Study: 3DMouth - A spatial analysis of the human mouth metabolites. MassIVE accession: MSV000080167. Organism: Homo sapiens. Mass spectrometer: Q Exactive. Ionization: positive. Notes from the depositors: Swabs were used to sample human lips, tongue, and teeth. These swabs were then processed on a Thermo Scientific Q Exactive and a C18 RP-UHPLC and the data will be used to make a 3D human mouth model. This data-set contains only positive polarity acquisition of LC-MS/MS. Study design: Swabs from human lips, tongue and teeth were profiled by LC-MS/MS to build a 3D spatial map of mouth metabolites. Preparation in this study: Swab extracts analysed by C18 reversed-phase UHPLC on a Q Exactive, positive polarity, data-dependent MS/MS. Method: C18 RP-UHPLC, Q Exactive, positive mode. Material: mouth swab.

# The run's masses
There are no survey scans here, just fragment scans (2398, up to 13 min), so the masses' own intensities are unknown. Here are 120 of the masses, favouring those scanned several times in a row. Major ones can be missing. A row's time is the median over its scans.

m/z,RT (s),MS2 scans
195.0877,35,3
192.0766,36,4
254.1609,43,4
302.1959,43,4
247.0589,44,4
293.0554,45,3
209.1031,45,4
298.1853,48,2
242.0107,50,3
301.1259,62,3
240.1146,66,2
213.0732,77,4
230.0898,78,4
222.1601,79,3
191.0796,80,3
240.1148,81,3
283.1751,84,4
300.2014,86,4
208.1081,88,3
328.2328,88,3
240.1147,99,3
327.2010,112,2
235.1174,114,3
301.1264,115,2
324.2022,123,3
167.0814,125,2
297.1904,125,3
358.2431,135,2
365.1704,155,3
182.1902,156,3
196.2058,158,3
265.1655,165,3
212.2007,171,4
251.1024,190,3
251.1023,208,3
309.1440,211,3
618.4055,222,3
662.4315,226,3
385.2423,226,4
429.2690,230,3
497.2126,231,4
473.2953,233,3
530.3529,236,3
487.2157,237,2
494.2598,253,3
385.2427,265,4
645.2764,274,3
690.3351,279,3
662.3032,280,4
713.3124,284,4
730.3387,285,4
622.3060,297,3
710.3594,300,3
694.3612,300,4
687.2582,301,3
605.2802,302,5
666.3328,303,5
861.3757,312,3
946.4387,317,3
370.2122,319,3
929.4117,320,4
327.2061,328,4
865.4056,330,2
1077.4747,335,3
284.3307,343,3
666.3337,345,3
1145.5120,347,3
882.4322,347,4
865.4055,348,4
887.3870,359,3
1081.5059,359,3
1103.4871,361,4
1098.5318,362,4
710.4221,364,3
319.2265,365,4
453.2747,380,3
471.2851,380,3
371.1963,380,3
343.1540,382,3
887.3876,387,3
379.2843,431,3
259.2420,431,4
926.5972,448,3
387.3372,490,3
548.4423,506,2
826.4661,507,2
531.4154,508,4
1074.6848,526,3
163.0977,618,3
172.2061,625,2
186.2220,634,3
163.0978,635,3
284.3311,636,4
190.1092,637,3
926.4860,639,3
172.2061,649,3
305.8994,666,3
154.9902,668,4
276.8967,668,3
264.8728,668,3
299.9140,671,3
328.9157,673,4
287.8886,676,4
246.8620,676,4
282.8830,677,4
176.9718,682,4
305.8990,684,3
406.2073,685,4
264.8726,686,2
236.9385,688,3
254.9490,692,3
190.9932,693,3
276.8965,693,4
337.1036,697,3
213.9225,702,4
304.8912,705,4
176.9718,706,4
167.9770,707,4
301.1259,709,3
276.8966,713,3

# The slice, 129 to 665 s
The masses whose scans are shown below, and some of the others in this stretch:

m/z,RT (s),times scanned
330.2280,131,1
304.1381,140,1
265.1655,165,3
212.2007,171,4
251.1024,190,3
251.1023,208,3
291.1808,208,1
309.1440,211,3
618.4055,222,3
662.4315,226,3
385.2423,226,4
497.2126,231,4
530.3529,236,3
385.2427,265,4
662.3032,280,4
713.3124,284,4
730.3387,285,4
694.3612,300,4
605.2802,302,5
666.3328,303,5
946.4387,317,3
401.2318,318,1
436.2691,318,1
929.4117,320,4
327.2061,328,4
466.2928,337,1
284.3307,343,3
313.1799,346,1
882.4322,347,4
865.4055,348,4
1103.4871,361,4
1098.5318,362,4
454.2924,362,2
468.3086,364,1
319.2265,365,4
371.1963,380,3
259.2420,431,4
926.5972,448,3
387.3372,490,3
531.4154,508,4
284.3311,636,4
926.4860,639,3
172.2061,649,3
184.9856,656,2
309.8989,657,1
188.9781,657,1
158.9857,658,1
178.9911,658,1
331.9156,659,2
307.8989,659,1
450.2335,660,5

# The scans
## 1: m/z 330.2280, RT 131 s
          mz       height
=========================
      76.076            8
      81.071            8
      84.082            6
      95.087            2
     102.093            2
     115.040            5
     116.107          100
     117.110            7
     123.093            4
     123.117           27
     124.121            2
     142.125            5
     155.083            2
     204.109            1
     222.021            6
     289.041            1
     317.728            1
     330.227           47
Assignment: Assigned ions: 123.117 C9H15+, 116.107 C6H14NO+, 84.082 C5H10N+, 81.071 C6H9+, 76.076 C3H10NO+. C17H32NO5+; most likely C17H31NO5 as [M+H]+. No structure assigned. Class: Fatty Acyls.
Chance of each structure for C17H31NO5 [M+H]+:
  COCCN1C(C)(C)CC(OC(=O)CCCC(=O)O)CC1(C)C (in silico) (0.09)
  COCCN1C(C)(C)CC(OC(=O)CCC(=O)OC)CC1(C)C (in silico) (0.06)
  not listed (0.85)

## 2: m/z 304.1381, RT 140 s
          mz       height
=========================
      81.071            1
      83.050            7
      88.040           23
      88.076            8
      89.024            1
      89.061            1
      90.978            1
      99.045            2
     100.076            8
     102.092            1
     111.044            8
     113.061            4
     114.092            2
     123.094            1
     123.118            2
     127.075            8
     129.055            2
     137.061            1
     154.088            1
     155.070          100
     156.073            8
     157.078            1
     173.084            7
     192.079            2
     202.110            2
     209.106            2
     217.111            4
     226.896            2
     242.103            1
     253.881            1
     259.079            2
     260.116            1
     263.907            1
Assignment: Ranked ion formulas (unconfirmed): C13H22NO7+, score 0.65. If C13H22NO7+: peaks explained: 127.075 C7H11O2+, 111.044 C6H7O2+, 83.050 C5H7O+.

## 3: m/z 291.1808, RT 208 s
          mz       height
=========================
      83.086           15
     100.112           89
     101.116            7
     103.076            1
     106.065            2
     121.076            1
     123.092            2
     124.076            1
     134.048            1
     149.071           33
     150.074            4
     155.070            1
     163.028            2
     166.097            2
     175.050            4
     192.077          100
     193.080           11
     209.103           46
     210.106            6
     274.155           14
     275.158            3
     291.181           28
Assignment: C15H23N4O2+; most likely C15H22N4O2 as [M+H]+. No structure assigned. Class: Benzene and substituted derivatives.

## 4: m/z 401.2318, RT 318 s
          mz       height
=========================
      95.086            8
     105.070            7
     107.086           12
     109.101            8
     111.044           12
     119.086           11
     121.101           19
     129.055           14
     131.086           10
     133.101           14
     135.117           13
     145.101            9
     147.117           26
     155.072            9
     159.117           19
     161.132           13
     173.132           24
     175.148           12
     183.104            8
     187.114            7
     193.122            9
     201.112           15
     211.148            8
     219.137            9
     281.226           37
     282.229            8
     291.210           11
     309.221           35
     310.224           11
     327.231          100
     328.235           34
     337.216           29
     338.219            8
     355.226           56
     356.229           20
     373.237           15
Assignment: Fragment formulas: 355.226 C23H31O3+, 327.231 C22H31O2+, 309.221 C22H29O+, 281.226 C21H29+. Composition C24H33O5+; not identified further.
Chance of each structure:
  CC(C)C1=CC23CCC4C(C)(C(=O)O)CCCC4(C)C2CC1C1C(=O)OC(=O)C13 as [M+H]+ (0.10)
  CC(C)C1=CC23CCC4C(C)(C(=O)O)CCCC4(C)C2CC1C(C(=O)O)C3C(=O)O as [M+H-H2O]+ (0.09)
  not listed (0.81)

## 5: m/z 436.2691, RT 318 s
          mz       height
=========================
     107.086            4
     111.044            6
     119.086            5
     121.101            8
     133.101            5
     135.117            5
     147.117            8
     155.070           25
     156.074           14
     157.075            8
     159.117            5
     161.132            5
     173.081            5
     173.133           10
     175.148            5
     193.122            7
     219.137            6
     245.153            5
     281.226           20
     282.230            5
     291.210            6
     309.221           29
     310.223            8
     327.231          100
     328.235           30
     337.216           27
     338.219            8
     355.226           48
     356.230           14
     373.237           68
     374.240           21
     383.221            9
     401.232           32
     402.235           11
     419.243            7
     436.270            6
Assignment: Precursor loses H2O + NH3 to 401.232. Assigned product ions: 373.237 C23H33O4+, 355.226 C23H31O3+, 327.231 C22H31O2+. Tentatively CC(C)C1=CC23CCC4C(C)(C(=O)O)CCCC4(C)C2CC1C(C(=O)O)C3C(=O)O or a related isomer (C24H34O6, [M+NH4]+).
Chance of each structure for C24H34O6 [M+NH4]+:
  CC(C)C1=CC23CCC4C(C)(C(=O)O)CCCC4(C)C2CC1C(C(=O)O)C3C(=O)O (0.27)
  CC(C)C1=CC23CCC4C(C)(C(=O)O)CCCC4(C)C2CC1C(OC=O)C3C(=O)O (0.06)
  not listed (0.67)

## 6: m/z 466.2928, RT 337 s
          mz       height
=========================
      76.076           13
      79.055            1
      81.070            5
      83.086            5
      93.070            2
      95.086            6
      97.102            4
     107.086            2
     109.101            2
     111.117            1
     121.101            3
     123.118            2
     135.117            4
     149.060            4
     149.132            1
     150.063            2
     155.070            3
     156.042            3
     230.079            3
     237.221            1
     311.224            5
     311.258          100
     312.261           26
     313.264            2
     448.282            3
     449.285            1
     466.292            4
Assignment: Peaks explained: 311.258 C19H35O3+, 95.086 C7H11+. Level 3: related to LPE 16:1, with +CH2 (+14.0157 Da). Formula C22H44NO7P, [M+H]+. The formula is firmer than the structure.

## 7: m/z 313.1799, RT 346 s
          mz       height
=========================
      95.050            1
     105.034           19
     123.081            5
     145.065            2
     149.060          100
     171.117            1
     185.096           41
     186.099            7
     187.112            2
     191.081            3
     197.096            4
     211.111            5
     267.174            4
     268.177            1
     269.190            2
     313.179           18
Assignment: Fragments: 211.111 C15H15O+, 197.096 C14H13O+, 185.096 C13H13O+, 149.060 C9H9O2+, 123.081 C8H11O+, 105.034 C7H5O+. Composition C20H25O3+; not identified further.

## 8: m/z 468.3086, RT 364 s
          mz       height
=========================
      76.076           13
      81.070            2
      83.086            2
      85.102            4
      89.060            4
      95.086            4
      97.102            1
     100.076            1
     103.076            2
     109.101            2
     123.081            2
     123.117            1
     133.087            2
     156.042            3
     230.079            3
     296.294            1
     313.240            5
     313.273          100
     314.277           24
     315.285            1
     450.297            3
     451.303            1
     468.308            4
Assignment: Fragments: 313.273 C19H37O3+, 85.102 C6H13+, 76.076 C3H10NO+. Composition C22H47NO7P+; not identified further. Class: Glycerophospholipids.

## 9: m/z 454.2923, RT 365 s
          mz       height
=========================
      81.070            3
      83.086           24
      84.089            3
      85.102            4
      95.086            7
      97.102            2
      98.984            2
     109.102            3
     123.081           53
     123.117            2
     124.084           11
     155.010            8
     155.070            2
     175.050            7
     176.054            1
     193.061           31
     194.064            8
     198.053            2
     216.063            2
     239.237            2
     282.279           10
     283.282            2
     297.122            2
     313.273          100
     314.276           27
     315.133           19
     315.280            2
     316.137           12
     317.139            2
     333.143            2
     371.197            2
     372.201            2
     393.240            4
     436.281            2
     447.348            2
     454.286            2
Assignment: Assigned ions: 313.273 C19H37O3+, 123.081 C8H11O+, 83.086 C6H11+. Level 3: LPE 16:0 | C21H44NO7P | [M+H]+.

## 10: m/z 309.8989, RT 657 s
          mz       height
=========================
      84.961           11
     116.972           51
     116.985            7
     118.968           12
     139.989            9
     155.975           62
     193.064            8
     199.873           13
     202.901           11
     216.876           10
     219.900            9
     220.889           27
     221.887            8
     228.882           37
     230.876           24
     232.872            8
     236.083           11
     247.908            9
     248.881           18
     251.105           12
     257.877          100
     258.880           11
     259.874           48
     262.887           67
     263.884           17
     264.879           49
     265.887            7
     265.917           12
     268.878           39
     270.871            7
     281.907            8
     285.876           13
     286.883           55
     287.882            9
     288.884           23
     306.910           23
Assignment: Reads as inorganic or metal-containing ion.

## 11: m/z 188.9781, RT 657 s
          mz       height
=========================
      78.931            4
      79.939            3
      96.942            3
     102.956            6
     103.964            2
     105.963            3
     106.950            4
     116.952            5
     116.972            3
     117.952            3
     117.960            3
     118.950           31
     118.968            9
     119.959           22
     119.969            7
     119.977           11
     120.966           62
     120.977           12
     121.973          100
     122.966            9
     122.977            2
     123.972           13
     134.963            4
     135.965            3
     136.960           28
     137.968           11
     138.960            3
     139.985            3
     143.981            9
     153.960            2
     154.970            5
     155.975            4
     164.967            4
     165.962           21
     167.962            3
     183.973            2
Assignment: Reads as inorganic or metal-containing ion.

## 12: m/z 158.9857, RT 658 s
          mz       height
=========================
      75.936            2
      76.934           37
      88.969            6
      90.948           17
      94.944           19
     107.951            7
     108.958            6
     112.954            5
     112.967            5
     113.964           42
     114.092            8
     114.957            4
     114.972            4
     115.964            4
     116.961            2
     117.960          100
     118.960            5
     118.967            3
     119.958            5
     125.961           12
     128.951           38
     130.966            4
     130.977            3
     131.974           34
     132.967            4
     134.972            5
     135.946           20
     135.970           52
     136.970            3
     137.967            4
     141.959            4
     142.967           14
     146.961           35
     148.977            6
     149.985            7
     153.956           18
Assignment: Reads as inorganic or metal-containing ion.

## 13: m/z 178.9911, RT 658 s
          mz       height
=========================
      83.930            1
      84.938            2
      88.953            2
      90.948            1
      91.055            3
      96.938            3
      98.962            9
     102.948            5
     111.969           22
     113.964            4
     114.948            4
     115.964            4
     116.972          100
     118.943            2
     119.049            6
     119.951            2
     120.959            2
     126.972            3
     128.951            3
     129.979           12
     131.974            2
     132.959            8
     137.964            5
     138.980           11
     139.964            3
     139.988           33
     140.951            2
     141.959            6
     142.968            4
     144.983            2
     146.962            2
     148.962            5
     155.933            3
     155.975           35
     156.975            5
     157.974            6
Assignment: Reads as inorganic or metal-containing ion.

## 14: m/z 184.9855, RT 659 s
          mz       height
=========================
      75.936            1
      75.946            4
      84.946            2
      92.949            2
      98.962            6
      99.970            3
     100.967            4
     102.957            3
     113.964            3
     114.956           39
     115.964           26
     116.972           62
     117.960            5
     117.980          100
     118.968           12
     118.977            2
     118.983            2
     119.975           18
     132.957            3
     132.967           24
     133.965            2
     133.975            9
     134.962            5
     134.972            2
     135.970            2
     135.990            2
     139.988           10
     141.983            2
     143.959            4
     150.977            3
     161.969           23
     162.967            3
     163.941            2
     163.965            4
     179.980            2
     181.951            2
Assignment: Reads as inorganic or metal-containing ion.

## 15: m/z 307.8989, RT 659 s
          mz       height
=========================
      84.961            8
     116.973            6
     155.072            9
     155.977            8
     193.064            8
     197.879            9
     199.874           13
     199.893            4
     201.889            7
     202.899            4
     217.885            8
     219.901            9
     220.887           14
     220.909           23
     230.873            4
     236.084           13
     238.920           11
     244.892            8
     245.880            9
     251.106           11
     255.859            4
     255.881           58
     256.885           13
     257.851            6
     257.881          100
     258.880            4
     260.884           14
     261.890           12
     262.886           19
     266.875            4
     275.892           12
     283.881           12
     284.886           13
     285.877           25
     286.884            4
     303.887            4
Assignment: Reads as inorganic or metal-containing ion.

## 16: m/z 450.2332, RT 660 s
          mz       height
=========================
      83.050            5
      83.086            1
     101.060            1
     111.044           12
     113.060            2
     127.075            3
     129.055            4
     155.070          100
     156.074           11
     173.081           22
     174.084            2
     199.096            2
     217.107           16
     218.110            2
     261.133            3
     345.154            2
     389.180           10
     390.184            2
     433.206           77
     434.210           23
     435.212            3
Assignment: Precursor loses NH3 to 433.206. Fragments: 433.206 C20H33O10+, 217.107 C10H17O5+, 173.081 C8H13O4+, 111.044 C6H7O2+. Likely 1,4,7,14,17,20-hexaoxacyclohexacosane-8,13,21,26-tetrone, O=C1CCCCC(=O)OCCOCCOC(=O)CCCCC(=O)OCCOCCO1 (C20H32O10, [M+NH4]+). Class: Carboxylic acids and derivatives.
Chance of each structure for C20H32O10 [M+NH4]+:
  1,4,7,14,17,20-hexaoxacyclohexacosane-8,13,21,26-tetrone, O=C1CCCCC(=O)OCCOCCOC(=O)CCCCC(=O)OCCOCCO1 (0.74)
  not listed (0.26)

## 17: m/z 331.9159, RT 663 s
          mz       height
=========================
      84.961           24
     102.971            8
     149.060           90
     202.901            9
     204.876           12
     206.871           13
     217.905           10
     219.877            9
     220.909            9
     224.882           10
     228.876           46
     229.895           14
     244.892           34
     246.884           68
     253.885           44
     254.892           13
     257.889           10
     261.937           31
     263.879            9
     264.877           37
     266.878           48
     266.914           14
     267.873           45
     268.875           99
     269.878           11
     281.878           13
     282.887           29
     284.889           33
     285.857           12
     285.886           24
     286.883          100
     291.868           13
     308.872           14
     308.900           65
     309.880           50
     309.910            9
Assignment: Reads as inorganic or metal-containing ion. This scan alone may not settle the call.

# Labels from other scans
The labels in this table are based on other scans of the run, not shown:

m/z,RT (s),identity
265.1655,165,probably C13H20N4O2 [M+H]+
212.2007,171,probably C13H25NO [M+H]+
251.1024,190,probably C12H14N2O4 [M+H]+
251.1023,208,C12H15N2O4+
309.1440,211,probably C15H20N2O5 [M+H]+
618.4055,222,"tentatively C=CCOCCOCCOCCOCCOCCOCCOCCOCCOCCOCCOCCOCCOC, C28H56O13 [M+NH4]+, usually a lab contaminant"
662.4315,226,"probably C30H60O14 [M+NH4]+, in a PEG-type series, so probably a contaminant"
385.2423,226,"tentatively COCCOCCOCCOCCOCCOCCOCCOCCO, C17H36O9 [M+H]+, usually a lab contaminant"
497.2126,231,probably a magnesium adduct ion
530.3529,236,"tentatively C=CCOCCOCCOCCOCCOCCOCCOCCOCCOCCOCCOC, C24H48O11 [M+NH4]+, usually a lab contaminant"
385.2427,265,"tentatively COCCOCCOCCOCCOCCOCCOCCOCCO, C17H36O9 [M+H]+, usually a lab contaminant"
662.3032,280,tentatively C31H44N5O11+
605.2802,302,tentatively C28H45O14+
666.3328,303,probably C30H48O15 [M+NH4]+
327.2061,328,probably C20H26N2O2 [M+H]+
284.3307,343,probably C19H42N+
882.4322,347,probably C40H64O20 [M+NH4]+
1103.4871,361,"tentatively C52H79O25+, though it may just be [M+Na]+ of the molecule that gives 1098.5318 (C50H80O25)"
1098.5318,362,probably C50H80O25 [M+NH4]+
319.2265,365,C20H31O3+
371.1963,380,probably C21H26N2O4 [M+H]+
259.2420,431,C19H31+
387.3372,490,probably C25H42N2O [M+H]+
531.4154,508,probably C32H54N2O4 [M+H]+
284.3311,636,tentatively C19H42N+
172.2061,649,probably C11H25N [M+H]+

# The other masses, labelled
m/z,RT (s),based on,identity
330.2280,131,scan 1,probably C17H31NO5 [M+H]+
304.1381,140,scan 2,not assigned
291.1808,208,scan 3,probably C15H22N4O2 [M+H]+
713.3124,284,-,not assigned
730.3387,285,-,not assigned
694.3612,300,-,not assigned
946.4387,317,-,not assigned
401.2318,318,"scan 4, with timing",probably [M+H-H2O]+ of the molecule that gives 436.2691 (C24H34O6)
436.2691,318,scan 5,"tentatively CC(C)C1=CC23CCC4C(C)(C(=O)O)CCCC4(C)C2CC1C(C(=O)O)C3C(=O)O or an isomer, C24H34O6 [M+NH4]+"
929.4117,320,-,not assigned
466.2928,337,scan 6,probably C22H44NO7P [M+H]+
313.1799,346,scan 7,C20H25O3+
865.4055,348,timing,probably [M+H]+ of the molecule that gives 882.4322 (C40H64O20)
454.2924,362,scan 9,"LPE 16:0, C21H44NO7P [M+H]+"
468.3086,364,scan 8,C22H47NO7P+
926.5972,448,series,"probably a PEG-type polymer or detergent, in a series with steps of C2H4O"
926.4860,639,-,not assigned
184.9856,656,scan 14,probably an inorganic or metal-containing ion
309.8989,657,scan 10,probably an inorganic or metal-containing ion
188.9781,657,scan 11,probably an inorganic or metal-containing ion
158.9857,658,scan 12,probably an inorganic or metal-containing ion
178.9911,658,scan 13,probably an inorganic or metal-containing ion
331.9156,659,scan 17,probably an inorganic or metal-containing ion
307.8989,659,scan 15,probably an inorganic or metal-containing ion
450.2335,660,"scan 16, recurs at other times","likely 1,4,7,14,17,20-hexaoxacyclohexacosane-8,13,21,26-tetrone, C20H32O10 [M+NH4]+, usually a lab contaminant (perhaps background, or a peak's tail)"

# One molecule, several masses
- At 318 s, 2 masses probably come from one molecule, tentatively CC(C)C1=CC23CCC4C(C)(C(=O)O)CCCC4(C)C2CC1C(C(=O)O)C3C(=O)O or an isomer (C24H34O6): 436.2691 [M+NH4]+ and 401.2318 [M+H-H2O]+.
- At 347 s, 2 masses probably come from one molecule, C40H64O20: 882.4322 [M+NH4]+ and 865.4055 [M+H]+.